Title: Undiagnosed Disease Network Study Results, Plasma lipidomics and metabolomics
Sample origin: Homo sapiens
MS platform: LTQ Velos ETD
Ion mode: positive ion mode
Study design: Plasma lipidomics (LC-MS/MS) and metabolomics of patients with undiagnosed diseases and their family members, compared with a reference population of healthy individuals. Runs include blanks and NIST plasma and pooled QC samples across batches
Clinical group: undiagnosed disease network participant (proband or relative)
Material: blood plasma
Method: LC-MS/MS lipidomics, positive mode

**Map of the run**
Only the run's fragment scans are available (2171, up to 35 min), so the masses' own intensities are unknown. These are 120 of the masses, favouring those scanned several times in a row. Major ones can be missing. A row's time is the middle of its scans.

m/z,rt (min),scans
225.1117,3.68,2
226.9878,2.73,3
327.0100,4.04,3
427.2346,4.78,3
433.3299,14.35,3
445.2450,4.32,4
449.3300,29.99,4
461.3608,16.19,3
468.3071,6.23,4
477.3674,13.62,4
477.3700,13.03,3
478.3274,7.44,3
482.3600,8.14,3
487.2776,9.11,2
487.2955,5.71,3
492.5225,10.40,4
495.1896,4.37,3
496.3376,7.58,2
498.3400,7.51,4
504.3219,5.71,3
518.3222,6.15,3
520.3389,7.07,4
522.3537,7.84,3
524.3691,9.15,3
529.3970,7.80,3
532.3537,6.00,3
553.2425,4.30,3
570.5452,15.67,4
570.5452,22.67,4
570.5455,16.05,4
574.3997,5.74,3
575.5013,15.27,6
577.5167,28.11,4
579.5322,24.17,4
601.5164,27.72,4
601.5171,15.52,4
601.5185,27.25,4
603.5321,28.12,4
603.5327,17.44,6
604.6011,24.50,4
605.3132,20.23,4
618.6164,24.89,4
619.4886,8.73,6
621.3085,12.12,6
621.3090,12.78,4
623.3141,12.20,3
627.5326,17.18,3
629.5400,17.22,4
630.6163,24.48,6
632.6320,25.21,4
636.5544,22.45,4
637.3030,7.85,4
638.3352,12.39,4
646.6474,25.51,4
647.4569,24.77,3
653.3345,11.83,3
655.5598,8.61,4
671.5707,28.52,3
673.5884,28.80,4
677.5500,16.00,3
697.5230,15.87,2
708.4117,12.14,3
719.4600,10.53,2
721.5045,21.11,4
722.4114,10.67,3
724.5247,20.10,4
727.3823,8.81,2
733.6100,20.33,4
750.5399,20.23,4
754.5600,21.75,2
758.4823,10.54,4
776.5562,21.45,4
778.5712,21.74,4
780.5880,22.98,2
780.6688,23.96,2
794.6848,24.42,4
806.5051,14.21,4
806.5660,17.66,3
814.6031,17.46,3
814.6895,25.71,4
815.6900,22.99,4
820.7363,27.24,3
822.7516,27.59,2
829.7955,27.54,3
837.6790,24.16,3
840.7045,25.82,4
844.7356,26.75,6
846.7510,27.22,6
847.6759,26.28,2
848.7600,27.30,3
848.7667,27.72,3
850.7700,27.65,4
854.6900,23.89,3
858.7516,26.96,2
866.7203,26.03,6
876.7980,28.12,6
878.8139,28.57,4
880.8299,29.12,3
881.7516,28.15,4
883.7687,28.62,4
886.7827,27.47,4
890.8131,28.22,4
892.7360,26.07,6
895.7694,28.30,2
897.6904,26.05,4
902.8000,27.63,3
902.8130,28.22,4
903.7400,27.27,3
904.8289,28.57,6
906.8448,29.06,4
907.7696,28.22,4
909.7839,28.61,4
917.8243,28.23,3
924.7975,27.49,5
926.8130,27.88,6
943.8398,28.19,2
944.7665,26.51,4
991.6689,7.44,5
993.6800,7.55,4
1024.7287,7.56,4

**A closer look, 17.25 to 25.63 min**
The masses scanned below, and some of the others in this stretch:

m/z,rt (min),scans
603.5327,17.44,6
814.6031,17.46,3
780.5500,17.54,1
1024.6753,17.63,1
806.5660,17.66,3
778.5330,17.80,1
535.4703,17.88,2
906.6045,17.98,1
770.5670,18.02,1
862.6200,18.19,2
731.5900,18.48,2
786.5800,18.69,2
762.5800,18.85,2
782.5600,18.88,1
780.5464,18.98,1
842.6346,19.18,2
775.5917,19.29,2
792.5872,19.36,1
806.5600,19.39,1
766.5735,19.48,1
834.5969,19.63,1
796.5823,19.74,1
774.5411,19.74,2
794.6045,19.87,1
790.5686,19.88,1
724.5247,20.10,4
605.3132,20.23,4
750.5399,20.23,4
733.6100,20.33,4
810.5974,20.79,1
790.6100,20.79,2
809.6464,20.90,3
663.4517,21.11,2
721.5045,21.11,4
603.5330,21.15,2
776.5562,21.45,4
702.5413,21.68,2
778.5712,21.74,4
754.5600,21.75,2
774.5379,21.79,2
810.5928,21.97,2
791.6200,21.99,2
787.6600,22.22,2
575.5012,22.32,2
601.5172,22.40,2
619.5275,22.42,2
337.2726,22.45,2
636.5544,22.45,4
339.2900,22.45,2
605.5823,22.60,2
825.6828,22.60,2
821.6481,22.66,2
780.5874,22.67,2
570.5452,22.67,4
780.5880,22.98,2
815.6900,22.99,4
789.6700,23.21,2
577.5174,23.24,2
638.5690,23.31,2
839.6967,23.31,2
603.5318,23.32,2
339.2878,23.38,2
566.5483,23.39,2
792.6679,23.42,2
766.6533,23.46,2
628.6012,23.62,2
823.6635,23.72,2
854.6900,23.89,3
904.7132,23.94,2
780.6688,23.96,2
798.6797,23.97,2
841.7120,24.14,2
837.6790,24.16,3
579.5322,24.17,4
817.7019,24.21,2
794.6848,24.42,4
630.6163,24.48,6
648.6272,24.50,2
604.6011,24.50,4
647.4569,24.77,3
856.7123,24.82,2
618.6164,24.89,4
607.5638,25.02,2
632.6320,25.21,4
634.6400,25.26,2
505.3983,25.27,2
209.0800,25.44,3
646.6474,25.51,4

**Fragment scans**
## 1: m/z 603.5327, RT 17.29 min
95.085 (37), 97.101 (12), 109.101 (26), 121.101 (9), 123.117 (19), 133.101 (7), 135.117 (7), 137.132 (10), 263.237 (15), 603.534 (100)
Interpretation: Ion C39H71O4+, likely [M+H-H2O]+ of C39H72O5; structure open. Confidence 0.92. Class: Glycerolipids.
Peak assignments: m/z 603.534 C39H71O4+ precursor; m/z 263.237 C18H31O+; m/z 137.132 C10H17+; m/z 135.117 C10H15+; m/z 133.101 C10H13+; m/z 123.117 C9H15+; m/z 121.101 C9H13+; m/z 109.101 C8H13+; m/z 97.101 C7H13+; m/z 95.085 C7H11+

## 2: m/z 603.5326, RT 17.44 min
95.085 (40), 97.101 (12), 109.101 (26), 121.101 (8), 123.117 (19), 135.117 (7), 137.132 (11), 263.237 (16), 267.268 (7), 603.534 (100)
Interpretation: Ion C39H71O4+, likely [M+H-H2O]+ of C39H72O5; structure open. Confidence 0.92.
Peak assignments: m/z 603.534 C39H71O4+ precursor; m/z 267.268 C18H35O+; m/z 263.237 C18H31O+; m/z 137.132 C10H17+; m/z 135.117 C10H15+; m/z 123.117 C9H15+; m/z 121.101 C9H13+; m/z 109.101 C8H13+; m/z 97.101 C7H13+; m/z 95.085 C7H11+

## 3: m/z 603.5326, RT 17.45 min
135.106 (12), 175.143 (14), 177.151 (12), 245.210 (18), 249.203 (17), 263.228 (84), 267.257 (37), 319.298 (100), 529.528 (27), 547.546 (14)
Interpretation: Tentative composition C39H71O4+.

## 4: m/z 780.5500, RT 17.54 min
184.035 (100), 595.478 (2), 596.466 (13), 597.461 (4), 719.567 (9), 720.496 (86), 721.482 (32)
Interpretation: Tentative composition C44H79NO8P+.

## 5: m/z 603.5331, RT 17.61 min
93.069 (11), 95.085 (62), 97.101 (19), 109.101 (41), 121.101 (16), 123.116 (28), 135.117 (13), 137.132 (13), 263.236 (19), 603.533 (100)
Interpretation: Ion C39H71O4+, likely [M+H-H2O]+ of C39H72O5; structure open. Confidence 0.92.
Peak assignments: m/z 603.533 C39H71O4+ precursor; m/z 263.236 C18H31O+; m/z 137.132 C10H17+; m/z 135.117 C10H15+; m/z 123.116 C9H15+; m/z 121.101 C9H13+; m/z 109.101 C8H13+; m/z 97.101 C7H13+; m/z 95.085 C7H11+; m/z 93.069 C7H9+

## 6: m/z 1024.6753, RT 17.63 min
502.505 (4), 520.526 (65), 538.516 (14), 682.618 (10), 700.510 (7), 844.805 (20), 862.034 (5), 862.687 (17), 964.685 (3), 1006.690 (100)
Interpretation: Tentative composition C52H98NO18+. A better scan would help confirm this. Much of the strong signal is not assigned to this ion.

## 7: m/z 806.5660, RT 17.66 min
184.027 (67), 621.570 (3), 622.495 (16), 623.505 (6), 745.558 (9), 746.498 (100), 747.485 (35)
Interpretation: Tentative composition C46H81NO8P+. A better scan would help confirm this.

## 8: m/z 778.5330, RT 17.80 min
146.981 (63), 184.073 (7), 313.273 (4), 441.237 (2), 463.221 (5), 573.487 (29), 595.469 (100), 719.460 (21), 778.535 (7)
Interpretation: Tentative composition C42H78NNaO8P+. Confidence 0.51. Class: Glycerophospholipids.
Peak assignments: m/z 778.535 C42H78NNaO8P+ precursor; m/z 719.460 C39H69NaO8P+ (C3H9N lost); m/z 573.487 C37H65O4+; m/z 463.221 C23H37NaO6P+; m/z 146.981 C2H5NaO4P+

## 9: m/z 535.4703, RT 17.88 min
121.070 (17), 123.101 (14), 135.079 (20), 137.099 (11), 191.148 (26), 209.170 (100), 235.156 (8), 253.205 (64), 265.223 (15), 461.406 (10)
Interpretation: Composition C34H63O4+; not identified further. A better scan would help confirm this.

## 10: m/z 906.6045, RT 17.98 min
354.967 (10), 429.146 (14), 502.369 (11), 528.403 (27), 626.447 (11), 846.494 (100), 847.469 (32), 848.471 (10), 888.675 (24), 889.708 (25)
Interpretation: Tentative composition C47H89NO13P+. Another ion of the same compound would help confirm this. Much of the strong signal is not assigned to this ion.

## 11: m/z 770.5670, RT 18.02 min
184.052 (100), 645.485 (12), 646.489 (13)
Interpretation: Composition C43H81NO8P+; not identified further. Confidence 0.91.
Peak assignments: m/z 645.485 C36H70O7P+

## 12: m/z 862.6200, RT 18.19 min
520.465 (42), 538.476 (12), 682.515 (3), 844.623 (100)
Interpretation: Composition C46H88NO13+; not identified further. A better scan would help confirm this. Much of the strong signal is not assigned to this ion.

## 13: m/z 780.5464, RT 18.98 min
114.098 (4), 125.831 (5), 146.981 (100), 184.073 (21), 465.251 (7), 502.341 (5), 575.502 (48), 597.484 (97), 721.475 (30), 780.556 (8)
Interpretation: Ion C42H80NNaO8P+, likely [M+Na]+ of C42H80NO8P; structure open. Confidence 0.81.
Peak assignments: m/z 780.556 C42H80NNaO8P+ precursor; m/z 721.475 C39H71NaO8P+ (C3H9N lost); m/z 502.341 C28H50NNaO3P+; m/z 146.981 C2H5NaO4P+

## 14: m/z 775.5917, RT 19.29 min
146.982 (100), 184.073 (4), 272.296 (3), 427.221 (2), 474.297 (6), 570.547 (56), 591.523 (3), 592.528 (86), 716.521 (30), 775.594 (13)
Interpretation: Tentative composition C42H84N2O8P+. A better scan would help confirm this. Confidence 0.75.
Peak assignments: m/z 775.594 C42H84N2O8P+ precursor; m/z 716.521 C39H75NO8P+ (C3H9N lost); m/z 592.528 C37H70NO4+; m/z 474.297 C24H45NO6P+; m/z 184.073 C5H15NO4P+

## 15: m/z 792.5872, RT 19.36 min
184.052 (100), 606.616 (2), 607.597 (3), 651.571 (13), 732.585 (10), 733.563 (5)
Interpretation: Likely the lipid PC 38:4 (C46H84NO8P, [M+H-H2O]+). Confidence 0.78.
Peak assignments: m/z 651.571 C44H75O3+

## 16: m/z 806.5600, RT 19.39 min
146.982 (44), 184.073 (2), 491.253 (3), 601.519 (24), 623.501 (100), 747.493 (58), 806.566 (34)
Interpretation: Likely the lipid PC 36:3 (C44H82NO8P, [M+Na]+). Confidence 0.83.
Peak assignments: m/z 806.566 C44H82NNaO8P+ precursor; m/z 747.493 C41H73NaO8P+ (C3H9N lost); m/z 601.519 C39H69O4+; m/z 146.982 C2H5NaO4P+

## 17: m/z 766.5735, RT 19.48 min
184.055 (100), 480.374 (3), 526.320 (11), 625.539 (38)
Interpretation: Tentative composition C44H81NO7P+. A better scan would help confirm this. Much of the strong signal is not assigned to this ion.

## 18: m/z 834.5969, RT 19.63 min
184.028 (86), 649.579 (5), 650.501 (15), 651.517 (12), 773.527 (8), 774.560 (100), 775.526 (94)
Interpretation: Tentative composition C48H85NO8P+. A better scan would help confirm this. Confidence 0.70.
Peak assignments: m/z 775.526 C45H76O8P+ (C3H9N lost); m/z 650.501 C39H71O5P+•; m/z 184.028 C8H9O3P+•

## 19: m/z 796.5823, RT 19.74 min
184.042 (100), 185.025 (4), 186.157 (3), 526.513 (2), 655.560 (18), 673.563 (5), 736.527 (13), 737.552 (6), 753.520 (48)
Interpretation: Tentative composition C45H83NO8P+.
Peak assignments: m/z 736.527 C42H75NO7P+ (C3H8O lost)

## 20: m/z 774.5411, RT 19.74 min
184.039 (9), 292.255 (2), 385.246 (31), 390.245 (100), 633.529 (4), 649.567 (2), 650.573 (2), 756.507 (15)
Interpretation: Tentative composition C45H77NO7P+. A better scan would help confirm this. Confidence 0.60.
Peak assignments: m/z 756.507 C45H73O7P+•; m/z 184.039 C11H6NO2+

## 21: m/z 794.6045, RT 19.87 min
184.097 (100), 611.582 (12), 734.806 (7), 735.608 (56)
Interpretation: Tentatively the lipid PC 38:3 (C46H86NO8P, [M+H-H2O]+). A better scan would help confirm this. Confidence 0.68.
Peak assignments: m/z 184.097 C9H14NO3+

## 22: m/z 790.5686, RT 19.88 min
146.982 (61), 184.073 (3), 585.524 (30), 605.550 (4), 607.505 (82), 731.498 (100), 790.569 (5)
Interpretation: Ion C44H82NNaO7P+, likely [M+Na]+ of C44H82NO7P; structure open. Confidence 0.75.
Peak assignments: m/z 790.569 C44H82NNaO7P+ precursor; m/z 731.498 C41H73NaO7P+ (C3H9N lost); m/z 605.550 C39H73O4+; m/z 585.524 C39H69O3+; m/z 146.982 C2H5NaO4P+

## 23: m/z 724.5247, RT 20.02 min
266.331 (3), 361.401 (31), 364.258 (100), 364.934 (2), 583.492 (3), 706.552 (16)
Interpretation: Tentative composition C41H75NO7P+.

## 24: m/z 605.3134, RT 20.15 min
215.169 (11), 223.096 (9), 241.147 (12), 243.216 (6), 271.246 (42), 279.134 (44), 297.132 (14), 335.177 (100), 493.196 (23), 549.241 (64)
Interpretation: Composition C33H51O6P2+; not identified further. A better scan would help confirm this.

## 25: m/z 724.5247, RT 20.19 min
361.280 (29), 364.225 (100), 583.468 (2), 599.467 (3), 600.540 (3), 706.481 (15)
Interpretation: Tentative composition C41H75NO7P+. Confidence 0.77. Class: Glycerophospholipids.
Peak assignments: m/z 364.225 C17H35NO5P+

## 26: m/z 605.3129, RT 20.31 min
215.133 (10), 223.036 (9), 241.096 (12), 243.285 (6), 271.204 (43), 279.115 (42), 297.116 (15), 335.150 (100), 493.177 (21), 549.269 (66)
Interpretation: Composition C33H51O6P2+; not identified further. A better scan would help confirm this.

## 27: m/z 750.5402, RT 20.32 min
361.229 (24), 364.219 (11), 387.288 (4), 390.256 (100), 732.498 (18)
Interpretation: Tentative composition C43H77NO7P+. Confidence 0.61.
Peak assignments: m/z 387.288 C25H39O3+

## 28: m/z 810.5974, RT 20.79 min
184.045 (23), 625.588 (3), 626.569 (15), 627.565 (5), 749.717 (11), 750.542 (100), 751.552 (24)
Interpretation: Lipid PC 38:4 (C46H84NO8P, [M+H]+); chains and positions are not fixed. Confidence 0.90.
Peak assignments: m/z 751.552 C43H78NO7P+•; m/z 750.542 C43H77NO7P+ (C3H8O lost); m/z 626.569 C38H76NO5+

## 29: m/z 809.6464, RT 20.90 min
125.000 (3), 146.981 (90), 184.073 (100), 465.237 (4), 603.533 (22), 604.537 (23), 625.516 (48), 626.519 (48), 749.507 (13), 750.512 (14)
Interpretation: Tentative composition C47H90N2O6P+. A better scan would help confirm this.

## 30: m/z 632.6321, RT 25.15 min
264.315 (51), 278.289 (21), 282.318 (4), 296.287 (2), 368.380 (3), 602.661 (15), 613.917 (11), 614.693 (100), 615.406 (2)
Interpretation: Tentative composition C42H82NO2+. A better scan would help confirm this. Much of the strong signal is not assigned to this ion.

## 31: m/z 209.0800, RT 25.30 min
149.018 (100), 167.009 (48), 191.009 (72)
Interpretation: Composition C11H13O4+; not identified further. A better scan would help confirm this. Much of the strong signal is not assigned to this ion.

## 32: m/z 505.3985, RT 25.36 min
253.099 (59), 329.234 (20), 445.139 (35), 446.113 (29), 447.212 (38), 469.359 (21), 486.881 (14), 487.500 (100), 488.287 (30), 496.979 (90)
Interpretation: Tentative composition C30H53N2O4+. A better scan would help confirm this.

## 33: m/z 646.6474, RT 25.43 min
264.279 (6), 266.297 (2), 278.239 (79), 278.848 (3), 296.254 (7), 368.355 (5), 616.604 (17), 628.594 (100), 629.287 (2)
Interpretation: Composition C43H84NO2+; not identified further. A better scan would help confirm this. Much of the strong signal is not assigned to this ion.

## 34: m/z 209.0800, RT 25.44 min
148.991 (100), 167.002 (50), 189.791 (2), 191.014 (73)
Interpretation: Composition C11H13O4+; not identified further. A better scan would help confirm this. Much of the strong signal is not assigned to this ion.

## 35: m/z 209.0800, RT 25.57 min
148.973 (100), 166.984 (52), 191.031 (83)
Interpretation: Composition C11H13O4+; not identified further. A better scan would help confirm this. Much of the strong signal is not assigned to this ion.

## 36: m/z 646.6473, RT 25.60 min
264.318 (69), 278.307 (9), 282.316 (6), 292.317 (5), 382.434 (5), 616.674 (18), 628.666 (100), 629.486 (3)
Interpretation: Tentative composition C43H84NO2+. A better scan would help confirm this. Much of the strong signal is not assigned to this ion.

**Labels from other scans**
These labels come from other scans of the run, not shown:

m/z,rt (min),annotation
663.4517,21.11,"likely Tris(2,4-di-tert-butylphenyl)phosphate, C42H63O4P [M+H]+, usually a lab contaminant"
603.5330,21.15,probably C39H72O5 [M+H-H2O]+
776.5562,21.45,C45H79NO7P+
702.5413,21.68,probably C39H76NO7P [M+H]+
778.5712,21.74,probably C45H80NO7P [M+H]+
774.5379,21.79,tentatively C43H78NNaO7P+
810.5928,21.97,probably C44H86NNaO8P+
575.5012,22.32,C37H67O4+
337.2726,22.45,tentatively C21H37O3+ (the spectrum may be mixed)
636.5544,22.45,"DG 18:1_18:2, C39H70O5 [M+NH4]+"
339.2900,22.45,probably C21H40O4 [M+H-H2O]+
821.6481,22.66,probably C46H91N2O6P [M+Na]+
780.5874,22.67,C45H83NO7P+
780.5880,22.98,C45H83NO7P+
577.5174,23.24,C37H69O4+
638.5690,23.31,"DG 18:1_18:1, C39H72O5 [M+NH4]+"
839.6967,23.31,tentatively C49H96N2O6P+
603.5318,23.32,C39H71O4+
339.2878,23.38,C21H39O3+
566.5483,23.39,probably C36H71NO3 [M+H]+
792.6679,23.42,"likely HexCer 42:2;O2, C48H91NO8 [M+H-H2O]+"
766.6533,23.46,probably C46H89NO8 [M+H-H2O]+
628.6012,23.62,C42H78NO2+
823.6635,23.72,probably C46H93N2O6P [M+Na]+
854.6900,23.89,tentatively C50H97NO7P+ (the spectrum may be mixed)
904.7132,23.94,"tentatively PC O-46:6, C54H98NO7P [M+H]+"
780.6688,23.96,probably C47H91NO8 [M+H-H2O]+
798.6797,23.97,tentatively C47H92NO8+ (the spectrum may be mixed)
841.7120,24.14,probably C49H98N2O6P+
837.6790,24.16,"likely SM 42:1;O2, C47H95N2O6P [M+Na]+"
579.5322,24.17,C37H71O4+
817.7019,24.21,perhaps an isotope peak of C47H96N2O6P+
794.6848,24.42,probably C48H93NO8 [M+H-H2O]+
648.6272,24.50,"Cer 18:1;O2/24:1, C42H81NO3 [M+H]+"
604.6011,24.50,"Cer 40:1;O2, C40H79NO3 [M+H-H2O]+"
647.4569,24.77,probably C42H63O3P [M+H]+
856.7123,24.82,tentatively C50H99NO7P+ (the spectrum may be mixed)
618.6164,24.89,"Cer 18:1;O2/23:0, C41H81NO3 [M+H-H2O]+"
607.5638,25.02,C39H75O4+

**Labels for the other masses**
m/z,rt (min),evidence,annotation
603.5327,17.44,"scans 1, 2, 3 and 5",probably C39H72O5 [M+H-H2O]+
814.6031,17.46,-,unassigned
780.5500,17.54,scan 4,tentatively C44H79NO8P+
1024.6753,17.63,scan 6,tentatively C52H98NO18+ (the spectrum may be mixed)
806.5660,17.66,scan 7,tentatively C46H81NO8P+
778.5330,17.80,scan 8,tentatively C42H78NNaO8P+
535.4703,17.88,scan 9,probably C34H63O4+
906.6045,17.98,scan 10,tentatively C47H89NO13P+ (the spectrum may be mixed)
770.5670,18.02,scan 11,C43H81NO8P+
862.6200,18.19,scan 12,probably C46H88NO13+ (the spectrum may be mixed)
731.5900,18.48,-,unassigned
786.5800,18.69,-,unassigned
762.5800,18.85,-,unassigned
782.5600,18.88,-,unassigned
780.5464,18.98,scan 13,probably C42H80NO8P [M+Na]+
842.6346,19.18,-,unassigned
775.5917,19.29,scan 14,tentatively C42H84N2O8P+
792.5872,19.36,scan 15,"likely PC 38:4, C46H84NO8P [M+H-H2O]+"
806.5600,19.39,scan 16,"likely PC 36:3, C44H82NO8P [M+Na]+"
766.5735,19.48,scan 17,tentatively C44H81NO7P+ (the spectrum may be mixed)
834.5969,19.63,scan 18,tentatively C48H85NO8P+
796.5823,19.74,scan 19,tentatively C45H83NO8P+
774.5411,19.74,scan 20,tentatively C45H77NO7P+
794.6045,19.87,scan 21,"tentatively PC 38:3, C46H86NO8P [M+H-H2O]+"
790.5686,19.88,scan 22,probably C44H82NO7P [M+Na]+
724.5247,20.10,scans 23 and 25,tentatively C41H75NO7P+
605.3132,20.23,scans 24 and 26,probably C33H51O6P2+
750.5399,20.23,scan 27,tentatively C43H77NO7P+
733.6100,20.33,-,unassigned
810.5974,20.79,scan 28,"PC 38:4, C46H84NO8P [M+H]+"
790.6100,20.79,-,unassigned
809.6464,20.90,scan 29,tentatively C47H90N2O6P+
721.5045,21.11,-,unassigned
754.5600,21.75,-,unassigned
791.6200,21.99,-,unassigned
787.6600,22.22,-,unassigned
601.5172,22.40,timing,probably [M+H-H2O]+ of the molecule that gives 636.5544 (DG 18:1_18:2)
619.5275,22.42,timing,probably [M+H]+ of the molecule that gives 636.5544 (DG 18:1_18:2)
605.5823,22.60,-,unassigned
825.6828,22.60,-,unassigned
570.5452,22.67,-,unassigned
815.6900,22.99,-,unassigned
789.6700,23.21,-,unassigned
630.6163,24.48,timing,probably [M+H-H2O]+ of the molecule that gives 648.6272 (Cer 18:1;O2/24:1)
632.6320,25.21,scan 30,tentatively C42H82NO2+ (the spectrum may be mixed)
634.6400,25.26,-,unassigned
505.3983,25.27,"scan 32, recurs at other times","tentatively C30H53N2O4+ (perhaps background, or a peak's tail)"
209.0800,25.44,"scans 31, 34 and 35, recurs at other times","probably C11H13O4+ (the spectrum may be mixed) (perhaps background, or a peak's tail)"
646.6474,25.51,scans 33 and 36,probably C43H84NO2+ (the spectrum may be mixed)

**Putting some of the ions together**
- At 22.45 min, 3 masses probably come from one molecule, DG 18:1_18:2 (C39H70O5): 636.5544 [M+NH4]+, 619.5275 [M+H]+ and 601.5172 [M+H-H2O]+.
- At 24.50 min, 2 masses probably come from one molecule, Cer 18:1;O2/24:1 (C42H81NO3): 648.6272 [M+H]+ and 630.6163 [M+H-H2O]+.